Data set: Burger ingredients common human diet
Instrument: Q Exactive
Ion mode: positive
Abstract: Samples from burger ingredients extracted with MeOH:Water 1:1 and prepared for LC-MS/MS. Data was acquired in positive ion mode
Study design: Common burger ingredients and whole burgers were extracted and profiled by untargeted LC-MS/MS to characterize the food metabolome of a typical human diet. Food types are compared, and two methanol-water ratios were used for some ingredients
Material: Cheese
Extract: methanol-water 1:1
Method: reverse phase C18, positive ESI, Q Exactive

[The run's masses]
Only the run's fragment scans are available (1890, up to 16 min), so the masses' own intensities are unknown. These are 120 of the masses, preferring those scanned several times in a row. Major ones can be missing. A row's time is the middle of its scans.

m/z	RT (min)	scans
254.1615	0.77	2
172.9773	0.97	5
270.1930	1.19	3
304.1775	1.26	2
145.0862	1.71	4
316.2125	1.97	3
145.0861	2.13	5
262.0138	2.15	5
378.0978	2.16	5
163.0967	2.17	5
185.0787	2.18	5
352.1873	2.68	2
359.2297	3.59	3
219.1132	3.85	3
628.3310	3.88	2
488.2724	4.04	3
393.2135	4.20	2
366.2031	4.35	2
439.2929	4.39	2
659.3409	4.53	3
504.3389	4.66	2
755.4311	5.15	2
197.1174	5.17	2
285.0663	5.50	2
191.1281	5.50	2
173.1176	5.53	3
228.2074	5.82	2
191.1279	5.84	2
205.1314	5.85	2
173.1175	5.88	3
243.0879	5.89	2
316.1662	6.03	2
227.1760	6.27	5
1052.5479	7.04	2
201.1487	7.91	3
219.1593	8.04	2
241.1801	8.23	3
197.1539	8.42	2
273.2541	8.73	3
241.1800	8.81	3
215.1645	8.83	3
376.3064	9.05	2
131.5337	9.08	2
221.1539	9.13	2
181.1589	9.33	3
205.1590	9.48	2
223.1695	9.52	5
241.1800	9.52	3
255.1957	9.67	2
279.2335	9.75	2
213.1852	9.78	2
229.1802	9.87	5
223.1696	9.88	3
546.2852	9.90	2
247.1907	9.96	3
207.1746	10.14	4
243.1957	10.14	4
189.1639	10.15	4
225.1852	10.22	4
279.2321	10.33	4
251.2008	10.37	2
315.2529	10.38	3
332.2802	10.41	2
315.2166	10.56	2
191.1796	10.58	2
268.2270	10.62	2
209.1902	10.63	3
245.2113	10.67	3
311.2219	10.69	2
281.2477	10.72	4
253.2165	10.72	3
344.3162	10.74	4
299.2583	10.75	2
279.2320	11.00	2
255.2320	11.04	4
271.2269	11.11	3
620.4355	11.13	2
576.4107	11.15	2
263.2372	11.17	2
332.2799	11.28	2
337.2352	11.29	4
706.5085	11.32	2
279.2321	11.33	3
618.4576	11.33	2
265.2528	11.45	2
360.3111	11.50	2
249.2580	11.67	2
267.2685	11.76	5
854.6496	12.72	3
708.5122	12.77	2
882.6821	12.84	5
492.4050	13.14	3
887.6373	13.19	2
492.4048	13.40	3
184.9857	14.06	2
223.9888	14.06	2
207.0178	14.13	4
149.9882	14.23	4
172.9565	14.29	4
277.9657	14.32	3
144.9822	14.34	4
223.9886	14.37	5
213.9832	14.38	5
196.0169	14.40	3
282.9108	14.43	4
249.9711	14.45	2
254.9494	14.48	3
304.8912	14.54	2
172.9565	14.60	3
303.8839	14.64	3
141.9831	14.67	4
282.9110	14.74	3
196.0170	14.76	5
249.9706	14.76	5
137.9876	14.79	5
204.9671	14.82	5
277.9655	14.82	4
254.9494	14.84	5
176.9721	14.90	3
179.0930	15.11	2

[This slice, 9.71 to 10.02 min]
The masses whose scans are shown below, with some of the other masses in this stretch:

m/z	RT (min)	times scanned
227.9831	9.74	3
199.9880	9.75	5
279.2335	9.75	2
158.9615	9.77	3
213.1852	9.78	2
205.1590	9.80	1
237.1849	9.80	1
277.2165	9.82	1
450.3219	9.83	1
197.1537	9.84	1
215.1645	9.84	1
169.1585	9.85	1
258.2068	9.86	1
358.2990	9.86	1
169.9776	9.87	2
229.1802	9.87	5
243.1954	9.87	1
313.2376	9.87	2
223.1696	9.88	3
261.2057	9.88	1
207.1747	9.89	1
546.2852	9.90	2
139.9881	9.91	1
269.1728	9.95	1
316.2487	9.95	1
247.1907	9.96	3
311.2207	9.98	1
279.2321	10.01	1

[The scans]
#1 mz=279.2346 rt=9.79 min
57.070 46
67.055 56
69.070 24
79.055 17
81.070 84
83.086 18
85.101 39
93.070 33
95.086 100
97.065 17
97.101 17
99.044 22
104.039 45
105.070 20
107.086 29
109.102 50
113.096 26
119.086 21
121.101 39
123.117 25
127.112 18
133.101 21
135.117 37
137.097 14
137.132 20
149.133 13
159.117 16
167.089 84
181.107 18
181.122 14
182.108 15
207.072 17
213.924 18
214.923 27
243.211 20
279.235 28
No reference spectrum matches. No formula scored well. Small ions: 79.055 C6H7+, 69.070 C5H9+, 67.055 C5H7+, 57.070 C4H9+.

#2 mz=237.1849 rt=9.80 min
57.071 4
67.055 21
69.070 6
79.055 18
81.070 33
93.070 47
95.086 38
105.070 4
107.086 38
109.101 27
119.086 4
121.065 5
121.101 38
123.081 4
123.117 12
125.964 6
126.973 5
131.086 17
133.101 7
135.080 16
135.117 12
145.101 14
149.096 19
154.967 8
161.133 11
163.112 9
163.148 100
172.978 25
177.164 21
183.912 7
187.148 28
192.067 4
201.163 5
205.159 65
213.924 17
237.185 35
Ion formula C15H25O2+; adduct and structure open.
Peaks:
  57.071: C4H9+
  67.055: C5H7+
  69.070: C5H9+
  79.055: C6H7+
  81.070: C6H9+
  93.070: C7H9+
  95.086: C7H11+
  105.070: C8H9+
  107.086: C8H11+
  109.101: C8H13+
  119.086: C9H11+
  121.065: C8H9O+
  121.101: C9H13+
  123.081: C8H11O+
  123.117: C9H15+
  133.101: C10H13+
  135.080: C9H11O+
  135.117: C10H15+
  149.096: C10H13O+
  161.133: C12H17+
  163.112: C11H15O+
  163.148: C12H19+
  177.164: C13H21+
  187.148: C14H19+
  201.163: C15H21+
  205.159: C14H21O+
  237.185: precursor

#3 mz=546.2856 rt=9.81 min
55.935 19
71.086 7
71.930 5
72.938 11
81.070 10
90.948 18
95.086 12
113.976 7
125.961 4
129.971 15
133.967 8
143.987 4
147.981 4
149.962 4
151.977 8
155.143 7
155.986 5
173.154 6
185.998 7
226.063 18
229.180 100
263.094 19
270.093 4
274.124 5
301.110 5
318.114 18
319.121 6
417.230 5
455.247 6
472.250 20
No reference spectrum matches. No formula scored well. Small ions: 173.154 C10H21O2+, 155.143 C10H19O+, 95.086 C7H11+, 81.070 C6H9+, 71.086 C5H11+.

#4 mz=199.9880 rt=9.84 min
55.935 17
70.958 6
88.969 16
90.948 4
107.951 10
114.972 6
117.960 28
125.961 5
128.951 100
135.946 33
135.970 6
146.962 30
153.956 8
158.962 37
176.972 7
Likely inorganic or metal-containing ion.

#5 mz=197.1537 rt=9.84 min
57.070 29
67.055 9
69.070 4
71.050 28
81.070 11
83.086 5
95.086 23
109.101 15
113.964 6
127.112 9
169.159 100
Ion formula C12H21O2+; adduct and structure open.
Peaks:
  57.070: C4H9+
  67.055: C5H7+
  69.070: C5H9+
  71.050: C4H7O+
  81.070: C6H9+
  83.086: C6H11+
  95.086: C7H11+
  109.101: C8H13+
  127.112: C8H15O+
  169.159: C11H21O+

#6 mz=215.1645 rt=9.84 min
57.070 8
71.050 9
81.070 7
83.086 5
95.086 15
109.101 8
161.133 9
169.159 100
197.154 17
Level 3: related to the [M+H-H2O]+ ion of Sebacic acid, O=C(O)CCCCCCCCC(=O)O, with +C2H6 (+30.0470 Da). That gives C12H23O3+. The link is tentative.
Peaks:
  81.070: C6H9+
  95.086: C7H11+
  109.101: C8H13+
  161.133: C12H17+
  169.159: C11H21O+
  197.154: C12H21O2+

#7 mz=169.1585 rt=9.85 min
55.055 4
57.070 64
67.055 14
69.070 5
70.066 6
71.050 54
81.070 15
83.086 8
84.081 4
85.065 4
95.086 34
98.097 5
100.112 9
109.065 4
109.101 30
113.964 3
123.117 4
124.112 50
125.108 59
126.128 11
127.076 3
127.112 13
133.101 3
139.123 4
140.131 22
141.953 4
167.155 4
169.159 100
Ion formula C11H21O+; adduct and structure open. Possibly formed in the source.
Peaks:
  55.055: C4H7+
  57.070: C4H9+
  67.055: C5H7+
  69.070: C5H9+
  71.050: C4H7O+
  81.070: C6H9+
  83.086: C6H11+
  85.065: C5H9O+
  95.086: C7H11+
  109.101: C8H13+
  123.117: C9H15+

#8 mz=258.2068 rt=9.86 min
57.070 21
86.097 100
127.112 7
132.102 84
Level 2: Leu-C8:0 | C14H27NO3 | [M+H]+ | CCCCCCCC(=O)NC(CC(C)C)C(=O)O A positional isomer or stereoisomer could give the same spectrum.
Peaks:
  57.070: C4H9+
  86.097: C5H12N+
  127.112: C8H15O+
  132.102: C6H14NO2+

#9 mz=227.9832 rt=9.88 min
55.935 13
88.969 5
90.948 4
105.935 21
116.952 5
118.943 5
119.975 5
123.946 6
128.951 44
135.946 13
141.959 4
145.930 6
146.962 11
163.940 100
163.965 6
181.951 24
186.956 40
Likely inorganic or metal-containing ion.

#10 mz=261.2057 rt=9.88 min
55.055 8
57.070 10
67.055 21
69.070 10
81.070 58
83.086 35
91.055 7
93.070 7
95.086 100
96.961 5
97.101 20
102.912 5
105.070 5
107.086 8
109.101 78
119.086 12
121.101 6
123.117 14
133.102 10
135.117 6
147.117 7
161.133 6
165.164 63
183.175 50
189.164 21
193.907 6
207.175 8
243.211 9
C14H29O4+; most likely C14H28O4 as [M+H]+. No structure assigned.
Peaks:
  55.055: C4H7+
  57.070: C4H9+
  67.055: C5H7+
  69.070: C5H9+
  81.070: C6H9+
  83.086: C6H11+
  91.055: C7H7+
  93.070: C7H9+
  95.086: C7H11+
  97.101: C7H13+
  105.070: C8H9+
  107.086: C8H11+
  109.101: C8H13+
  119.086: C9H11+
  121.101: C9H13+
  123.117: C9H15+
  133.102: C10H13+
  135.117: C10H15+
  147.117: C11H15+
  161.133: C12H17+
  165.164: C12H21+
  183.175: C12H23O+
  189.164: C14H21+
  207.175: C14H23O+
Structure candidates for C14H28O4 [M+H]+, most likely first:
  3,11-dihydroxy-6,8-dimethyldodecanoic acid, CC(O)CCC(C)CC(C)CCC(O)CC(=O)O, p=17%
  3,14-dihydroxymyristic acid, O=C(O)CC(O)CCCCCCCCCCCO, p=7%
  CCCCCCCCCC(O)CC(O)CC(=O)O (in silico), p=6%
  Ipurolic acid, CCCC(O)CCCCCCCC(O)CC(=O)O, p=4%
  3,5-dihydroxy-6,8,8-trimethylundecanoic acid, CCCC(C)(C)CC(C)C(O)CC(O)CC(=O)O, p=3%
  not listed, p=63%

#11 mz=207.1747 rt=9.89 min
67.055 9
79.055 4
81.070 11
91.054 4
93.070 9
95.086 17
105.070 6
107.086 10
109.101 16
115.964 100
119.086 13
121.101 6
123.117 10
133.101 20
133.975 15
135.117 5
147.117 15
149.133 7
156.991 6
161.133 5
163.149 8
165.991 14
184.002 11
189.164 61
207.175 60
C14H23O+; most likely C14H22O as [M+H]+. No structure assigned.
Peaks:
  67.055: C5H7+
  79.055: C6H7+
  81.070: C6H9+
  91.054: C7H7+
  93.070: C7H9+
  95.086: C7H11+
  105.070: C8H9+
  107.086: C8H11+
  109.101: C8H13+
  119.086: C9H11+
  121.101: C9H13+
  123.117: C9H15+
  133.101: C10H13+
  135.117: C10H15+
  147.117: C11H15+
  149.133: C11H17+
  161.133: C12H17+
  163.149: C12H19+
  189.164: C14H21+
  207.175: precursor

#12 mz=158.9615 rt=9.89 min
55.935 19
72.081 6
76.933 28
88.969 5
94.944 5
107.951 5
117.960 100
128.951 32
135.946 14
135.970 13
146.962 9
Likely salt cluster ion.

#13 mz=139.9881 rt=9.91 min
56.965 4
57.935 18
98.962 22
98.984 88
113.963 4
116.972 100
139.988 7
Likely inorganic or metal-containing ion.

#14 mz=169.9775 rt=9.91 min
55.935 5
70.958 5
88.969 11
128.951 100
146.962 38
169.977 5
Likely inorganic or metal-containing ion.

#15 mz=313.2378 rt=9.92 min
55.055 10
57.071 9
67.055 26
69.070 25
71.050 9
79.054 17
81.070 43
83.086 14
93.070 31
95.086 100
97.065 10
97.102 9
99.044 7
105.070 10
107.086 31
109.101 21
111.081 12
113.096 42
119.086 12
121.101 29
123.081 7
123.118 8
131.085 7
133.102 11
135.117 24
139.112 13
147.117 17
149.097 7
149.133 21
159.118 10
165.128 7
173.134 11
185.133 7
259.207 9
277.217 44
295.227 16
Tentatively the lipid FA 18:1;O3 (C18H34O5, [M+H-H2O]+).
Peaks:
  55.055: C4H7+
  57.071: C4H9+
  67.055: C5H7+
  69.070: C5H9+
  71.050: C4H7O+
  79.054: C6H7+
  81.070: C6H9+
  83.086: C6H11+
  93.070: C7H9+
  95.086: C7H11+
  97.065: C6H9O+
  97.102: C7H13+
  99.044: C5H7O2+
  105.070: C8H9+
  107.086: C8H11+
  109.101: C8H13+
  111.081: C7H11O+
  113.096: C7H13O+
  119.086: C9H11+
  121.101: C9H13+
  123.081: C8H11O+
  123.118: C9H15+
  131.085: C10H11+
  133.102: C10H13+
  135.117: C10H15+
  139.112: C9H15O+
  147.117: C11H15+
  149.097: C10H13O+
  149.133: C11H17+
  159.118: C12H15+
  165.128: C11H17O+
  277.217: C18H29O2+
  295.227: C18H31O3+

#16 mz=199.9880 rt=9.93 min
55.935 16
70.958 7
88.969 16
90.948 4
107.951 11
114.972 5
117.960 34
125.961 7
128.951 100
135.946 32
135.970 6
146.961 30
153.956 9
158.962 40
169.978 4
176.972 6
Likely inorganic or metal-containing ion.

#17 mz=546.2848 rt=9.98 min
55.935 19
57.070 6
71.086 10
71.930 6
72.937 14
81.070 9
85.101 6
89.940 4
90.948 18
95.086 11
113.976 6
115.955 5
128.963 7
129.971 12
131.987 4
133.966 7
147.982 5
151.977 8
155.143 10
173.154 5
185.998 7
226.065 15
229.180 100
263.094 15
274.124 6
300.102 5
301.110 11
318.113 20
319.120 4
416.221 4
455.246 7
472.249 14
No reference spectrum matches. Tentative formulas, best first: C25H44N3O8S+, score 0.19. Small ions: 173.154 C10H21O2+, 155.143 C10H19O+, 95.086 C7H11+, 85.101 C6H13+, 81.070 C6H9+, 71.086 C5H11+, 57.070 C4H9+.

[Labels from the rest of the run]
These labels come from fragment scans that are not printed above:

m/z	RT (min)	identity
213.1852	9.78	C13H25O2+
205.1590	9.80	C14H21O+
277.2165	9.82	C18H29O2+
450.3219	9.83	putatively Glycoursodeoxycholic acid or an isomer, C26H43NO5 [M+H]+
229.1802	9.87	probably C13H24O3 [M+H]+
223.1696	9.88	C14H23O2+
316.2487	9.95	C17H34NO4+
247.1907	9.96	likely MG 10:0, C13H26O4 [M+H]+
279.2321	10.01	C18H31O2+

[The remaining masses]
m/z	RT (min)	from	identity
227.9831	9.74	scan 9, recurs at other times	probably an inorganic or metal-containing ion (perhaps background, or a peak's tail)
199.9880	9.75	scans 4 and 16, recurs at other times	probably an inorganic or metal-containing ion (perhaps background, or a peak's tail)
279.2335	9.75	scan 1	not assigned
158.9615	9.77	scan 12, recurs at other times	probably a salt cluster ion (perhaps background, or a peak's tail)
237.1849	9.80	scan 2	C15H25O2+
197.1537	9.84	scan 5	C12H21O2+
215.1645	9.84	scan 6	C12H23O3+
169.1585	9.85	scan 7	C11H21O+
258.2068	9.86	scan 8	putatively Leu-C8:0 or an isomer, C14H27NO3 [M+H]+
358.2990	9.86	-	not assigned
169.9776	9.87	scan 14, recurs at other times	probably an inorganic or metal-containing ion (perhaps background, or a peak's tail)
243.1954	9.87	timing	probably [M+H-H2O]+ of the molecule that gives 261.2057 (C14H28O4)
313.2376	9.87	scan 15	tentatively FA 18:1;O3, C18H34O5 [M+H-H2O]+
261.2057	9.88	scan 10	probably C14H28O4 [M+H]+
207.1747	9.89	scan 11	probably C14H22O [M+H]+
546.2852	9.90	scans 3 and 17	not assigned
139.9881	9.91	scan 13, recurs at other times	probably an inorganic or metal-containing ion (perhaps background, or a peak's tail)
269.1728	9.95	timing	probably [M+Na]+ of the molecule that gives 247.1907 (likely MG 10:0)
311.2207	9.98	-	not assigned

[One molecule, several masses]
- At 9.88 min, 2 masses probably come from one molecule, C14H28O4: 261.2057 [M+H]+ and 243.1954 [M+H-H2O]+.
- At 9.96 min, 2 masses probably come from one molecule, likely MG 10:0 (C13H26O4): 247.1907 [M+H]+ and 269.1728 [M+Na]+.